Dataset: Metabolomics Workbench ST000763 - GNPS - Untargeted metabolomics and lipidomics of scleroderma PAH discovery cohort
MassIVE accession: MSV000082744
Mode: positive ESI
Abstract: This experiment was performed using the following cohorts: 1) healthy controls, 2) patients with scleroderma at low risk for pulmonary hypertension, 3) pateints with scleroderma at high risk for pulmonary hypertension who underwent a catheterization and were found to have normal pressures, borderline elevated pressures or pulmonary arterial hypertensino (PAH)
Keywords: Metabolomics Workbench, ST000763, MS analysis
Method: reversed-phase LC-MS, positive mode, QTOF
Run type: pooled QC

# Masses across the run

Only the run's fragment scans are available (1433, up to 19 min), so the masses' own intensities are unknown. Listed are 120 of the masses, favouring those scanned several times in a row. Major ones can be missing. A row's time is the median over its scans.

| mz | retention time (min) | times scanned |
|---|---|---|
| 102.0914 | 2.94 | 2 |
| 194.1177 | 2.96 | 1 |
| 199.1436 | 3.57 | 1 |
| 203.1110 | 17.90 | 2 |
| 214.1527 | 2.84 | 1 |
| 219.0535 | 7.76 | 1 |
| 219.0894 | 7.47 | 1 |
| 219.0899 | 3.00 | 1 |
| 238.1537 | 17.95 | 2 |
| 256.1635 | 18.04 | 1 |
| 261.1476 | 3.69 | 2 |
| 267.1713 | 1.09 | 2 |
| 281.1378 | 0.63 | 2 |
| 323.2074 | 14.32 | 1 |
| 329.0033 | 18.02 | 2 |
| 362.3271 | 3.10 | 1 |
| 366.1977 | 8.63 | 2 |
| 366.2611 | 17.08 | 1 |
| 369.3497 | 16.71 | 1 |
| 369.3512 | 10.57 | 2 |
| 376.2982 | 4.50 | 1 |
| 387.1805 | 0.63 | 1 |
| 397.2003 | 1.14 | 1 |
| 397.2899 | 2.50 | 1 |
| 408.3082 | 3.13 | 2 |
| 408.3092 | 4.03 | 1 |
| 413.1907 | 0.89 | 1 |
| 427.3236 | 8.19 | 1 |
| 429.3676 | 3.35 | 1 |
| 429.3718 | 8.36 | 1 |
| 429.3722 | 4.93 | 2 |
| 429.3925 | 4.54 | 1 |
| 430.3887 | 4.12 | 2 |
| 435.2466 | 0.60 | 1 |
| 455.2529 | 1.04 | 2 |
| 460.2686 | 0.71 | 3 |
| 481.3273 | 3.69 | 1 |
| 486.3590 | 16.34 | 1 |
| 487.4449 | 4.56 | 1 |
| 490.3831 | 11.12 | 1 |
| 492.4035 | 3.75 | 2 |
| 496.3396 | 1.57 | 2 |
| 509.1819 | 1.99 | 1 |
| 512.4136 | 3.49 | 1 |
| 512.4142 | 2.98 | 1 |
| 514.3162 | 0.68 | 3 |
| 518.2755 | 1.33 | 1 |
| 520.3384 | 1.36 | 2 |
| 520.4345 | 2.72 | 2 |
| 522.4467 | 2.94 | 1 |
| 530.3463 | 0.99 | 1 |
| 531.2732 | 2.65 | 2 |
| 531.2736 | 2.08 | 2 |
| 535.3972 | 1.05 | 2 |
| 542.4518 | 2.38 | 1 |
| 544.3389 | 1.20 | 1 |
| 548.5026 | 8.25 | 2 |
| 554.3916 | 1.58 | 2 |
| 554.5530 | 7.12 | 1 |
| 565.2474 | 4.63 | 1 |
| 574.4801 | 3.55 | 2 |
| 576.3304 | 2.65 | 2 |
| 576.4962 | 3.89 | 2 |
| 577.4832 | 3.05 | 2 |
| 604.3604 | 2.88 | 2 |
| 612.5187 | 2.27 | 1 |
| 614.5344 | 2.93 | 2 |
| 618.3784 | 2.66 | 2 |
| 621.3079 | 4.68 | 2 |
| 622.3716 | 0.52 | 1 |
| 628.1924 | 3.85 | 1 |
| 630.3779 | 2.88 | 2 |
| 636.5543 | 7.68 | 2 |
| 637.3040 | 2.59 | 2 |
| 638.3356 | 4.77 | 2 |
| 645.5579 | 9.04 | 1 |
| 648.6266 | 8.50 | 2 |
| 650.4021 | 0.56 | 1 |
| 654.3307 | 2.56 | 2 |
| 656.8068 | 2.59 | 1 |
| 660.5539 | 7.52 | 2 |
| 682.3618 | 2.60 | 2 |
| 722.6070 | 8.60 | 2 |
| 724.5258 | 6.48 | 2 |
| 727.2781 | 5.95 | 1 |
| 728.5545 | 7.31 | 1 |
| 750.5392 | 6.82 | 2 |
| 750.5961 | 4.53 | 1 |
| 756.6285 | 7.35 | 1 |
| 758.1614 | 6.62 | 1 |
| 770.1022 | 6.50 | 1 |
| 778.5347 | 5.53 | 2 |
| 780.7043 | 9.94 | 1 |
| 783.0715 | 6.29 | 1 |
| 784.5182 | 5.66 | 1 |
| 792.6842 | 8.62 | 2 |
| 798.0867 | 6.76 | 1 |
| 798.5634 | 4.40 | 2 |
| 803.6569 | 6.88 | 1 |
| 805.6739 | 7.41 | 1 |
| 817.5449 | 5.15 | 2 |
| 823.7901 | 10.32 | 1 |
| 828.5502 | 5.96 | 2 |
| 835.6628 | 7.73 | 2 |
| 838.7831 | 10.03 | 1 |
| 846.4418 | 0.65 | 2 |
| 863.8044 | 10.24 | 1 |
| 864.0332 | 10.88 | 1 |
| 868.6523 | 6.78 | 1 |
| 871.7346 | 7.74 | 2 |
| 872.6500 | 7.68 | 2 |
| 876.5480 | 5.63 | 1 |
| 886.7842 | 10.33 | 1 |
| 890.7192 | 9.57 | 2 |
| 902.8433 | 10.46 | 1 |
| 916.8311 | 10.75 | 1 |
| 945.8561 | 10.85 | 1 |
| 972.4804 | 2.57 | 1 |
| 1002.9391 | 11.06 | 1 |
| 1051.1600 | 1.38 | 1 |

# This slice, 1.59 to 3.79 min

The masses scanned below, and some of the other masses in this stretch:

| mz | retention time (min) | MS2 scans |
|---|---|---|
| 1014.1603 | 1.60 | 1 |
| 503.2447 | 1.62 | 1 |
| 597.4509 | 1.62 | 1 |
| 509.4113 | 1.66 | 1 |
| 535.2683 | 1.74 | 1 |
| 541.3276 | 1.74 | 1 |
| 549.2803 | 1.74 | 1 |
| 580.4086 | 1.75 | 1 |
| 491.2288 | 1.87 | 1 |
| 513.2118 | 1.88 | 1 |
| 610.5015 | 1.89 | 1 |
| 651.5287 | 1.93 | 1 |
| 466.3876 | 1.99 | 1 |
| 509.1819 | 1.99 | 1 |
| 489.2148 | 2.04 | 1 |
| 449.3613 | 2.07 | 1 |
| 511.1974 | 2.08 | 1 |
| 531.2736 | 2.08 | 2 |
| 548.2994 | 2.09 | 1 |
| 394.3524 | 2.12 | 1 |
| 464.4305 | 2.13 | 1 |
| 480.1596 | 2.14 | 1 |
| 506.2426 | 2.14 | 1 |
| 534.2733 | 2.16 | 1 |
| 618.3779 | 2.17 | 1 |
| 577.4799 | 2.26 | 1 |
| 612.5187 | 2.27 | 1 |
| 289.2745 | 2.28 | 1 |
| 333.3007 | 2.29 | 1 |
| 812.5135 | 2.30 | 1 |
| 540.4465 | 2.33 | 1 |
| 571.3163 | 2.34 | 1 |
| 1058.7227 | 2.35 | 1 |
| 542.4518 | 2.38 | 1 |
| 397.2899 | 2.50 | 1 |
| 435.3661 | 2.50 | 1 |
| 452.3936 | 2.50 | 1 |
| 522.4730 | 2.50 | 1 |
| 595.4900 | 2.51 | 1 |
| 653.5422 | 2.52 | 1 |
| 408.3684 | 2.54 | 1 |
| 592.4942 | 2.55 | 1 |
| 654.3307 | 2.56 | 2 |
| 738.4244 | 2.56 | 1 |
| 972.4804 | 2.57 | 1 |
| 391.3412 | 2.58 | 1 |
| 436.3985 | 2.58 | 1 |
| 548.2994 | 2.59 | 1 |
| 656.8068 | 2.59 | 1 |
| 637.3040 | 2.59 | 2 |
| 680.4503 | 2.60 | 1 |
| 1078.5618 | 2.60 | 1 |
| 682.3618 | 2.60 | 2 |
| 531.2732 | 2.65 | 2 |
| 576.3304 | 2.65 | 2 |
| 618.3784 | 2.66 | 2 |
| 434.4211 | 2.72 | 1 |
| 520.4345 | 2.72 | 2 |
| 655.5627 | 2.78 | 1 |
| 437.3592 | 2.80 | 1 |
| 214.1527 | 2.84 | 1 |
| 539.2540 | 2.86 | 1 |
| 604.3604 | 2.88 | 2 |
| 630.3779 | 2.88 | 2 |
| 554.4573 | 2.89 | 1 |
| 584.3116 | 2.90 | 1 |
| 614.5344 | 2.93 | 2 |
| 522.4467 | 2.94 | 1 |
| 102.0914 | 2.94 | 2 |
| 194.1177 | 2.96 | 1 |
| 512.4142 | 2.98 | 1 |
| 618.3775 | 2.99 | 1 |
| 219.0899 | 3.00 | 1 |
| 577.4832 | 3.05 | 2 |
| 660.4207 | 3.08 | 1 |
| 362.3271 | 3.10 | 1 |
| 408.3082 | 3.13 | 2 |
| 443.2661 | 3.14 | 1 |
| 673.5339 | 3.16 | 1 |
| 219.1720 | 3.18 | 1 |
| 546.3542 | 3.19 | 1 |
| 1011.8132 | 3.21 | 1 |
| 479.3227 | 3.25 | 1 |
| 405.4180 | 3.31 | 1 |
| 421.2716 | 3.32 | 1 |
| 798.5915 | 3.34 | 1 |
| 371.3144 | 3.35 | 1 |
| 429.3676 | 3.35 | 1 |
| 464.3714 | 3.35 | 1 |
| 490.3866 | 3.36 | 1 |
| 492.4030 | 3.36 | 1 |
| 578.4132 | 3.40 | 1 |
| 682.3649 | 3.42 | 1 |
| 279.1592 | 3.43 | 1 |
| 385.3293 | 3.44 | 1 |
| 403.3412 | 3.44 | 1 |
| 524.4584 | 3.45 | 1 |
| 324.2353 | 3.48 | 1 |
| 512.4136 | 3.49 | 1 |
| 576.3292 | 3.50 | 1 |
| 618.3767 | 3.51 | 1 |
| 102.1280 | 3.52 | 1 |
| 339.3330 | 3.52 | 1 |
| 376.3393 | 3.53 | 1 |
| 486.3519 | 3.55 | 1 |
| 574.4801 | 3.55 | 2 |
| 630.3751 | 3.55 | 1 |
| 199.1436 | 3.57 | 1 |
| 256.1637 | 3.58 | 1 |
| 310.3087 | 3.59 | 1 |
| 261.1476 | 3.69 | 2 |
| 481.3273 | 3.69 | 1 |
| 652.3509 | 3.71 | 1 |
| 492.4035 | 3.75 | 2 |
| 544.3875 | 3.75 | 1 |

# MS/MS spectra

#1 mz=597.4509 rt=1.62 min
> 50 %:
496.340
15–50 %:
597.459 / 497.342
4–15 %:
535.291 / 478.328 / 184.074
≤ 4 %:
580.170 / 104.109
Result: Ion formula probably C36H62NaO5+. This ion alone may not settle the call. Much of the strong signal is not assigned to this ion.

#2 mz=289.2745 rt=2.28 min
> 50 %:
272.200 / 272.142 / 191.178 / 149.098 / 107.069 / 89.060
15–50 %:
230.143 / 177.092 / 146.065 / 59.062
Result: Ion formula probably C17H37O3+. This scan alone may not settle the call.

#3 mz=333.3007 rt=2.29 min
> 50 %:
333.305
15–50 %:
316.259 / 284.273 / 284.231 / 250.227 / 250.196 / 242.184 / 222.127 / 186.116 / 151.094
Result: No formula scored well. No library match.

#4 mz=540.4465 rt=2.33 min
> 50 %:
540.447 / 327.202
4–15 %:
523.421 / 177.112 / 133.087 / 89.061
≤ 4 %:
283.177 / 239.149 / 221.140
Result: Likely formula C28H58O8 ([M+NH4]+, ion C28H62NO8+).
Possible structures for C28H58O8 [M+NH4]+ (probability):
  CCCCCCCCCCCCCCOCCOCCOCCOCCOCCOCCOCCO: 26%
  CCCCCCCCCCCCC(C)OCCOCCOCCOCCOCCOCCOCCO (in silico): 6%
  something else: 68%
Assigned peaks:
  540.447 = precursor
  523.421 = C28H59O8+ (NH3 lost)
  327.202 = C14H31O8+
  283.177 = C12H27O7+

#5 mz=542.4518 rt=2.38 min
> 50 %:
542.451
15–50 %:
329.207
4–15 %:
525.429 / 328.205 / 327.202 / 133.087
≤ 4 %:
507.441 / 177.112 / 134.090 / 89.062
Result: Ion formula probably C28H62NO8+. The selected precursor is its M+2 isotope peak.

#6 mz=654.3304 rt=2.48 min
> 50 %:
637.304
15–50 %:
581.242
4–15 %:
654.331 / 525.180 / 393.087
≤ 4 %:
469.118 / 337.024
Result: Tentatively CC(C)(C)c1ccc(OP2(=O)OCC3(CO2)COP(=O)(Oc2ccc(C(C)(C)C)cc2C(C)(C)C)OC3)c(C(C)(C)C)c1 (C33H50O8P2, [M+NH4]+).
Possible structures for C33H50O8P2 [M+NH4]+ (probability):
  CC(C)(C)c1ccc(OP2(=O)OCC3(CO2)COP(=O)(Oc2ccc(C(C)(C)C)cc2C(C)(C)C)OC3)c(C(C)(C)C)c1: 63%
  something else: 37%
Assigned peaks:
  654.331 = precursor
  637.304 = C33H51O8P2+ (NH3 lost)
  581.242 = C29H43O8P2+ (C4H11N lost)
  525.180 = C25H35O8P2+
  393.087 = C15H23O8P2+

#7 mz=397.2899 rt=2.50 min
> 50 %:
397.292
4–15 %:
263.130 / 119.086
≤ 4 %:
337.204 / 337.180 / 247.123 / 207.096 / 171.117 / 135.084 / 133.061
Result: Ion formula probably C21H42NaO5+. This ion alone may not settle the call.

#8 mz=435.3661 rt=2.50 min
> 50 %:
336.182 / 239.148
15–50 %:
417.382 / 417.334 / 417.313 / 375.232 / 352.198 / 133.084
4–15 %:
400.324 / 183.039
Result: Ion formula probably C24H51O6+. This scan alone may not settle the call.

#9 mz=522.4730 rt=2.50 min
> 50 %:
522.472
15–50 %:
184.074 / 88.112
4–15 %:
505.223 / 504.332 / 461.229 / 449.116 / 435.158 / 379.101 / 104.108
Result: By mass alone: 104.108 C5H14NO+, 88.112 C5H14N+. Commonly read as 104.108 (choline), though other structures fit. No formula scored well. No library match.

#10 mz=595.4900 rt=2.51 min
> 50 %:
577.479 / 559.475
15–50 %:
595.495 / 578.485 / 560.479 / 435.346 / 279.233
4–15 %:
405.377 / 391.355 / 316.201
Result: Likely formula C36H66O6 ([M+H]+, ion C36H67O6+).
Assigned peaks:
  595.495 = precursor
  560.479 = C36H64O4+•
  559.475 = C36H63O4+ (2 H2O lost)
  435.346 = C27H47O4+
  279.233 = C18H31O2+

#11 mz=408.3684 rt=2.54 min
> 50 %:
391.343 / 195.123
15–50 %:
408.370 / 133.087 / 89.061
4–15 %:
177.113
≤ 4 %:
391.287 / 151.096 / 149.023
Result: [M+NH4]+ of C22H46O5; a weak lead is 2-[2-[2-(2-tetradecoxyethoxy)ethoxy]ethoxy]ethanol, CCCCCCCCCCCCCCOCCOCCOCCOCCO or something close to it. Likely class: Organooxygen compounds.
Assigned peaks:
  408.370 = precursor
  391.343 = C22H47O5+ (NH3 lost)
  195.123 = C8H19O5+

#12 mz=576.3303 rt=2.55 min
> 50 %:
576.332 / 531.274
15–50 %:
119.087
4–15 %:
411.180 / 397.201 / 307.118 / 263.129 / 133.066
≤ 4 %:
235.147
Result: Precursor loses C2H7N to 531.274. By mass alone: 119.087 C9H11+. Candidate ion formulas, none certain: C35H46NO6+ 0.44; C28H51NO9P+ 0.18. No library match.

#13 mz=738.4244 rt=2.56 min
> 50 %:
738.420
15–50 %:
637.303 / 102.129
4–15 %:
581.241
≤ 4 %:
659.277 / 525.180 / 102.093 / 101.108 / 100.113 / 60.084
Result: By mass alone: 102.129 C6H16N+, 102.093 C5H12NO+, 101.108 C5H13N2+. No formula scored well. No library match.

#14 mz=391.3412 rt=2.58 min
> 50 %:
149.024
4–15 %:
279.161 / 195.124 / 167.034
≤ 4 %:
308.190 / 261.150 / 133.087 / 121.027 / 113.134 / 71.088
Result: Elutes with scan 11, and together they fit one molecule, C22H46O5, as [M+NH4]+ there and [M+H]+ here. That would make the ion C22H47O5+.

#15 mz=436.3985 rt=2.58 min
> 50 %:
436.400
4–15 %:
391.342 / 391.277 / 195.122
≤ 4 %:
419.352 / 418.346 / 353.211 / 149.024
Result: Ion formula probably C24H54NO5+. This scan alone may not settle the call.

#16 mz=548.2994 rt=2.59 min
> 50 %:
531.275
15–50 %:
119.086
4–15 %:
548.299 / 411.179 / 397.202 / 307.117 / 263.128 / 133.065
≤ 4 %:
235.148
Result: Likely formula C33H38O6 ([M+NH4]+, ion C33H42NO6+).
Assigned peaks:
  548.299 = precursor
  531.275 = C33H39O6+ (NH3 lost)
  411.179 = C24H27O6+
  397.202 = C24H29O5+
  307.117 = C16H19O6+
  263.128 = C15H19O4+
  133.065 = C9H9O+
  119.086 = C9H11+

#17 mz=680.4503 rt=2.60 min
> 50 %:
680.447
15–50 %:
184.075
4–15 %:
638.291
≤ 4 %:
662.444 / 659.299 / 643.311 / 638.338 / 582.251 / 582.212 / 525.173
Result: Tentatively the lipid PS 28:0 (C34H66NO10P, [M+H]+).
Assigned peaks:
  680.447 = precursor
  662.444 = C34H65NO9P+ (H2O lost)
  184.075 = C5H15NO4P+

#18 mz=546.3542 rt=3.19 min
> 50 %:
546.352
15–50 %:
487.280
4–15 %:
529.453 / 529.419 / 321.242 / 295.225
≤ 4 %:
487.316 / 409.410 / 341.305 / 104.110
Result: Ion formula probably C26H54NNaO7P+. Likely class: Glycerophospholipids.
Assigned peaks:
  546.352 = precursor
  487.316 = C24H49NaO6P+ (C2H5NO lost)
  487.280 = C23H45NaO7P+ (C3H9N lost)
  341.305 = C21H41O3+
  321.242 = C18H34NaO3+
  295.225 = C16H32NaO3+

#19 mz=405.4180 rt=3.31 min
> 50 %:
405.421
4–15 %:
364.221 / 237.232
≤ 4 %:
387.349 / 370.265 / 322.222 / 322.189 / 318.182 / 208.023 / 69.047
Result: Ion formula probably C27H53N2+. This scan alone may not settle the call.

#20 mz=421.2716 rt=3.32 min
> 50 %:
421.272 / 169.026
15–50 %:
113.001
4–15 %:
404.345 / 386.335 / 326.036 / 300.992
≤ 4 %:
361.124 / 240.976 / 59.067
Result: Candidate ion formulas, none certain: C21H42O6P+ 0.13. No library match.

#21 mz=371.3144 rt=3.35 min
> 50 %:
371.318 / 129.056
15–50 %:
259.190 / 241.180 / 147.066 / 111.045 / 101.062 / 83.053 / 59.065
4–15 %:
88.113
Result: Ion formula C22H43O4+; adduct and structure open. This scan alone may not settle the call.

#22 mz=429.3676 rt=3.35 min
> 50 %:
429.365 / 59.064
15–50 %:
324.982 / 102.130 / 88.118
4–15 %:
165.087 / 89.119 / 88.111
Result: Ion formula C24H49N2O4+; adduct and structure open. This ion alone may not settle the call.

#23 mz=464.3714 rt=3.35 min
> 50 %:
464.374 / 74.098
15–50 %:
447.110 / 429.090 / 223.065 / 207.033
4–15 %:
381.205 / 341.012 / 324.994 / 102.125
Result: Reads as siloxane background ion.

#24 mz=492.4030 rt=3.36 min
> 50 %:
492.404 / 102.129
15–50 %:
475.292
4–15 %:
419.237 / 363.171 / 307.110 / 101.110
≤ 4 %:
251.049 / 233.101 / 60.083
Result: Ion formula probably C28H55NNaO4+. This ion alone may not settle the call.
Assigned peaks:
  492.404 = precursor
  102.129 = C6H16N+

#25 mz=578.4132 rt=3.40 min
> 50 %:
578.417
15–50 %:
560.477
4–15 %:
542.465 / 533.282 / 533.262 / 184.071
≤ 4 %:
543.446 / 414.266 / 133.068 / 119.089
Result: Ion formula probably C30H61NO7P+. This scan alone may not settle the call.

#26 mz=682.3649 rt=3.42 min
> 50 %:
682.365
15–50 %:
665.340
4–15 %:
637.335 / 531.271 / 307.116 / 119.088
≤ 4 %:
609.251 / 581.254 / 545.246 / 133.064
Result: Precursor loses NH3 to 665.340. Candidate ion formulas, none certain: C41H49FN3O5+ 0.09. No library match.

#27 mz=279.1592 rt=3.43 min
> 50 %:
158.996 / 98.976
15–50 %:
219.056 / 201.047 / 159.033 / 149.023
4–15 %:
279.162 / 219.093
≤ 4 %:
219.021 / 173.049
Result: Ion formula probably C16H23O4+. May be an in-source fragment. Much of the strong signal is not assigned to this ion.

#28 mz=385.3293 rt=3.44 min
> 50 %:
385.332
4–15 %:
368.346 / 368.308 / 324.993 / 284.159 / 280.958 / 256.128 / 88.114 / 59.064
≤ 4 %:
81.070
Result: Ion formula probably C23H45O4+. This ion alone may not settle the call.

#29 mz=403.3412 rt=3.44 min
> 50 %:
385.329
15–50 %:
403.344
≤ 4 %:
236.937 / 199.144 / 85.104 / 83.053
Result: Ion formula C23H47O5+; adduct and structure open. This scan alone may not settle the call.

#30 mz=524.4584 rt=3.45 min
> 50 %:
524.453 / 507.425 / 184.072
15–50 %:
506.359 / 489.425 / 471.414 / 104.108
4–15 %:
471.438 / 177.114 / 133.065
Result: Precursor loses H2O + NH3 to 489.425. By mass alone: 104.108 C5H14NO+. Commonly read as 104.108 (choline), though other structures fit. No formula scored well. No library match.

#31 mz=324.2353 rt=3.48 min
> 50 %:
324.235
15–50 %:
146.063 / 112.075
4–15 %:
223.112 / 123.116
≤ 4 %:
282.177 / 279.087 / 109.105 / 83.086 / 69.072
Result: Candidate ion formulas, none certain: C19H34NOS+ 0.51. Top candidate: [M+H]+ of C19H33NOS. Under C19H34NOS+: fragment formulas: 146.063 C6H12NOS+, 123.116 C9H15+, 112.075 C6H10NO+, 83.086 C6H11+. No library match.

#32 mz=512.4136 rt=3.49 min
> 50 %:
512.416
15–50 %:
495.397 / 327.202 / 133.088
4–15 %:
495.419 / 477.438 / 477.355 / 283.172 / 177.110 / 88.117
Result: Ion formula probably C26H58NO8+. This scan alone may not settle the call.
Assigned peaks:
  512.416 = precursor
  327.202 = C14H31O8+

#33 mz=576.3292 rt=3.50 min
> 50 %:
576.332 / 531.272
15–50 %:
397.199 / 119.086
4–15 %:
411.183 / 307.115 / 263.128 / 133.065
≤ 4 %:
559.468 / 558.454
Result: Precursor loses C2H7N to 531.272. By mass alone: 119.086 C9H11+. No formula scored well. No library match.

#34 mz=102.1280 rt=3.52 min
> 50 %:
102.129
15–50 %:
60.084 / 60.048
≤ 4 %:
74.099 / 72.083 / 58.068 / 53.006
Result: Ion formula probably C6H16N+.

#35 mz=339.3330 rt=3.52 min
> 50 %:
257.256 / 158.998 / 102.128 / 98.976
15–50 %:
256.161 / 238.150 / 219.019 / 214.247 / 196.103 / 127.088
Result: By mass alone: 102.128 C6H16N+. No formula scored well. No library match.

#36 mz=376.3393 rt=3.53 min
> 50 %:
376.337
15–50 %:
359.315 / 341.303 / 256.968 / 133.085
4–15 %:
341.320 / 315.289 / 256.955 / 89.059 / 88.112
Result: Precursor loses NH3 to 359.315, H2O + NH3 to 341.303. By mass alone: 88.112 C5H14N+. No formula scored well. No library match.

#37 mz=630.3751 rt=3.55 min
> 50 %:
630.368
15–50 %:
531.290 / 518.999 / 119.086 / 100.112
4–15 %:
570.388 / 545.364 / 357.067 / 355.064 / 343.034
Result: By mass alone: 119.086 C9H11+, 100.112 C6H14N+. No formula scored well. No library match.

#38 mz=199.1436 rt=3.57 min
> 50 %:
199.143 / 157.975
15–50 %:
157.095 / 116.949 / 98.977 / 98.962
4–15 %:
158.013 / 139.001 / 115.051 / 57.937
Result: No formula scored well. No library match.

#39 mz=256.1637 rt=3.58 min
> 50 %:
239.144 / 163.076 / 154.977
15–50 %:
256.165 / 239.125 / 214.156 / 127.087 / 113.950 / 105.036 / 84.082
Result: By mass alone: 84.082 C5H10N+. Commonly read as 84.082 (lysine or pipecolate immonium), though other structures fit. No formula scored well. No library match.

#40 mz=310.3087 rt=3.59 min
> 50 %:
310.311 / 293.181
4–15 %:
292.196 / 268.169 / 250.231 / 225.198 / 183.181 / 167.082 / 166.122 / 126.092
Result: Ion formula probably C20H40NO+. This scan alone may not settle the call.

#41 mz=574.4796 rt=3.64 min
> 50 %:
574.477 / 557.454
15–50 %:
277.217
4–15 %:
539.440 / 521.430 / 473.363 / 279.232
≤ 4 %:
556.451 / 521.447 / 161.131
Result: Precursor loses NH3 to 557.454. Candidate ion formulas, none certain: C34H65NNaO4+ 0.18. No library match.

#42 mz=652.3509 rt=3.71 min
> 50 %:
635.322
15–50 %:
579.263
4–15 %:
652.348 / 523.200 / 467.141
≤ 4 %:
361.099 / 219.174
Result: Ion formula probably C34H56NO7P2+.

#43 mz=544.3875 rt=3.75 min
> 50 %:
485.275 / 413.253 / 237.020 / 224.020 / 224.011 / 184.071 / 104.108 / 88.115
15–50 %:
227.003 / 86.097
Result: By mass alone: 104.108 C5H14NO+, 86.097 C5H12N+. Commonly read as 104.108 (choline), though other structures fit. No formula scored well. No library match.

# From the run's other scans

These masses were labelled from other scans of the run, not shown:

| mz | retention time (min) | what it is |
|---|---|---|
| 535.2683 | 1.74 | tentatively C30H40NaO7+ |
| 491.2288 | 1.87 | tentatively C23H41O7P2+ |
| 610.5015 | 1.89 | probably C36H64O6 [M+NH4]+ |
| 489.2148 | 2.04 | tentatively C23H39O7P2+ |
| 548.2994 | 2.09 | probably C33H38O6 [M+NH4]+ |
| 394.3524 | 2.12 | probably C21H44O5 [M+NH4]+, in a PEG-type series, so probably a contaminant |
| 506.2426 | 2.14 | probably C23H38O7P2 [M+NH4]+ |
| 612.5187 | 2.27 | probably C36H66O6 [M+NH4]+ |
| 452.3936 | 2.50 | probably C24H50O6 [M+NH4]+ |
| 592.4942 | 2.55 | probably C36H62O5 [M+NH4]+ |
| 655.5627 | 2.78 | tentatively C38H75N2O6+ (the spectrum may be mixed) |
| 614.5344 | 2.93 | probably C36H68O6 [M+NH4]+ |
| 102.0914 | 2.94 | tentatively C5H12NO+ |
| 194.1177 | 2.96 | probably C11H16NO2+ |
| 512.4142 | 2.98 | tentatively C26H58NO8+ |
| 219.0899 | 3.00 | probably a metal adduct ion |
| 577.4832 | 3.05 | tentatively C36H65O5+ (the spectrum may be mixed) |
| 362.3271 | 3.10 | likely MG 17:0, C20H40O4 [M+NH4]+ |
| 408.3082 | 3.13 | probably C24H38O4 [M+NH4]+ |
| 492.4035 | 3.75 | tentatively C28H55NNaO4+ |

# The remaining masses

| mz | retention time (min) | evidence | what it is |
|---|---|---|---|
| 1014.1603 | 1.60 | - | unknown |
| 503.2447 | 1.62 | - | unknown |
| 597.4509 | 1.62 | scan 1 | tentatively C36H62NaO5+ (the spectrum may be mixed) |
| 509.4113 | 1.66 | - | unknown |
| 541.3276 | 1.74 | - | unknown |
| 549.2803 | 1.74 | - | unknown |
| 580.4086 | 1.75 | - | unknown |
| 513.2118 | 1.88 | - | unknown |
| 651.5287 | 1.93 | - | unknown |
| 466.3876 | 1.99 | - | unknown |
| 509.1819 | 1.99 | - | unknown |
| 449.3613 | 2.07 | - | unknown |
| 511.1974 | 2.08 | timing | probably [M+Na]+ of the molecule that gives 506.2426 (C23H38O7P2) |
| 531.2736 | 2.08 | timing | probably [M+H]+ of the molecule that gives 548.2994 (C33H38O6) |
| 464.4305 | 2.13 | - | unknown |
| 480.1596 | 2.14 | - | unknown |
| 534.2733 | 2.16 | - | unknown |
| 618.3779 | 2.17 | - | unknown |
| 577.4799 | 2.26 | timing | probably [M+H-H2O]+ of the molecule that gives 612.5187 (C36H66O6) |
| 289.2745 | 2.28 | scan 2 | tentatively C17H37O3+ |
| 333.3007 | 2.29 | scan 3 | unknown |
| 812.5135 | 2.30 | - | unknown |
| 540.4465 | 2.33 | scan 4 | probably C28H58O8 [M+NH4]+ |
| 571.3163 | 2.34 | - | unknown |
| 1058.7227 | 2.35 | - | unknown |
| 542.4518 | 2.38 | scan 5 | perhaps an isotope peak of C28H62NO8+ |
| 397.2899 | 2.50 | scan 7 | tentatively C21H42NaO5+ |
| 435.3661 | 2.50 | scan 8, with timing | probably [M+H]+ of the molecule that gives 452.3936 (C24H50O6) |
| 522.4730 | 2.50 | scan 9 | unknown |
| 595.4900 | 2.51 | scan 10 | probably C36H66O6 [M+H]+ |
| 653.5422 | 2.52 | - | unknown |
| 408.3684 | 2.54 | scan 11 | tentatively 2-[2-[2-(2-tetradecoxyethoxy)ethoxy]ethoxy]ethanol or an isomer, C22H46O5 [M+NH4]+, usually a lab contaminant |
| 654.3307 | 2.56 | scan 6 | tentatively CC(C)(C)c1ccc(OP2(=O)OCC3(CO2)COP(=O)(Oc2ccc(C(C)(C)C)cc2C(C)(C)C)OC3)c(C(C)(C)C)c1, C33H50O8P2 [M+NH4]+, usually a lab contaminant |
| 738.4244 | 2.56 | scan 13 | unknown |
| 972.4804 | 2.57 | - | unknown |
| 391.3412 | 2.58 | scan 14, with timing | probably [M+H]+ of the molecule that gives 408.3684 (C22H46O5), usually a lab contaminant |
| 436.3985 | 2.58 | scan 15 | tentatively C24H54NO5+ |
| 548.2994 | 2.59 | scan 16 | probably C33H38O6 [M+NH4]+ |
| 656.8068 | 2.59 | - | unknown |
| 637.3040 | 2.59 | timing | probably [M+H]+ of the molecule that gives 654.3307 (C33H50O8P2), usually a lab contaminant |
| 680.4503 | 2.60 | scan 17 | tentatively PS 28:0, C34H66NO10P [M+H]+ |
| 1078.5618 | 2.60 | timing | probably [2M+NH4]+ of the molecule that gives 548.2994 (C33H38O6) |
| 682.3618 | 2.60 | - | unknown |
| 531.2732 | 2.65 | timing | probably [M+H]+ of the molecule that gives 548.2994 (C33H38O6) |
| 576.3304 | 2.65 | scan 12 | unknown |
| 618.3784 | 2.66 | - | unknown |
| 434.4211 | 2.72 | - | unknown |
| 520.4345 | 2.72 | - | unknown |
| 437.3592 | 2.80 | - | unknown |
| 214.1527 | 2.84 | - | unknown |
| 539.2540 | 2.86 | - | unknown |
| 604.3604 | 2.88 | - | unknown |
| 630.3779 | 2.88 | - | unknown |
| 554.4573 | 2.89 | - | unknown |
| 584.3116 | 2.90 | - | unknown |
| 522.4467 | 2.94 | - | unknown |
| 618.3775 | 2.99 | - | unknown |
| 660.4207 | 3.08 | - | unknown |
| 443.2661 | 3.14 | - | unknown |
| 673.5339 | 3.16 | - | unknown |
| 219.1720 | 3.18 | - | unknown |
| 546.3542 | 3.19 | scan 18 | tentatively C26H54NNaO7P+ |
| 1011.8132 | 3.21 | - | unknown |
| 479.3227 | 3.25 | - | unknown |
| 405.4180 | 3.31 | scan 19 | tentatively C27H53N2+ |
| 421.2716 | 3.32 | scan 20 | unknown |
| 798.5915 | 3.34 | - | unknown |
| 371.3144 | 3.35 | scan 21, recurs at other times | probably C22H43O4+ (perhaps background, or a peak's tail) |
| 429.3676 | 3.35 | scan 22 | probably C24H49N2O4+ |
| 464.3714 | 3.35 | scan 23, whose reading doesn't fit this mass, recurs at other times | unknown (perhaps background, or a peak's tail) |
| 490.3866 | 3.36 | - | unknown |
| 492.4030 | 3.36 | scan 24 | tentatively C28H55NNaO4+ |
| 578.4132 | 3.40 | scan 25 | tentatively C30H61NO7P+ |
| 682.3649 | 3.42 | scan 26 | unknown |
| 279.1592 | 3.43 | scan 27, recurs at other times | tentatively C16H23O4+ (the spectrum may be mixed) (perhaps background, or a peak's tail) |
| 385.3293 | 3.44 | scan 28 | tentatively C23H45O4+ |
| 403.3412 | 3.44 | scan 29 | probably C23H47O5+ |
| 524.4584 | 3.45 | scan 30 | unknown |
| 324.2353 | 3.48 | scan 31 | unknown |
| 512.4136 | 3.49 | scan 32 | tentatively C26H58NO8+ |
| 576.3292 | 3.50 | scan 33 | unknown |
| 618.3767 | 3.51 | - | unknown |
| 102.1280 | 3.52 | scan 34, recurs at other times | tentatively C6H16N+ (perhaps background, or a peak's tail) |
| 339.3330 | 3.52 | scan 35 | unknown |
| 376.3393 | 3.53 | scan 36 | unknown |
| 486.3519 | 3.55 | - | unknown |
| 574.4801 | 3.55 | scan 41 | unknown |
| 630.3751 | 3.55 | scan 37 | unknown |
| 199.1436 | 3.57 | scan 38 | unknown |
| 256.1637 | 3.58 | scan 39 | unknown |
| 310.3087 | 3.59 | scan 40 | tentatively C20H40NO+ |
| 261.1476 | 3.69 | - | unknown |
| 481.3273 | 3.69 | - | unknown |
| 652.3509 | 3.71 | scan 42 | tentatively C34H56NO7P2+ |
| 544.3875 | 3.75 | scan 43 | unknown |

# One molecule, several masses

- At 2.09 min, 2 masses probably come from one molecule, C33H38O6: 548.2994 [M+NH4]+ and 531.2736 [M+H]+.
- At 2.14 min, 2 masses probably come from one molecule, C23H38O7P2: 506.2426 [M+NH4]+ and 511.1974 [M+Na]+.
- At 2.27 min, 2 masses probably come from one molecule, C36H66O6: 612.5187 [M+NH4]+ and 577.4799 [M+H-H2O]+.
- At 2.50 min, 2 masses probably come from one molecule, C24H50O6: 452.3936 [M+NH4]+ and 435.3661 [M+H]+.
- At 2.54 min, 2 masses probably come from one molecule, tentatively 2-[2-[2-(2-tetradecoxyethoxy)ethoxy]ethoxy]ethanol or an isomer (C22H46O5), usually a lab contaminant: 408.3684 [M+NH4]+ and 391.3412 [M+H]+.
- At 2.56 min, 2 masses probably come from one molecule, tentatively CC(C)(C)c1ccc(OP2(=O)OCC3(CO2)COP(=O)(Oc2ccc(C(C)(C)C)cc2C(C)(C)C)OC3)c(C(C)(C)C)c1 (C33H50O8P2), usually a lab contaminant: 654.3307 [M+NH4]+ and 637.3040 [M+H]+.
- At 2.59 min, 3 masses probably come from one molecule, C33H38O6: 548.2994 [M+NH4]+, 531.2732 [M+H]+ and 1078.5618 [2M+NH4]+.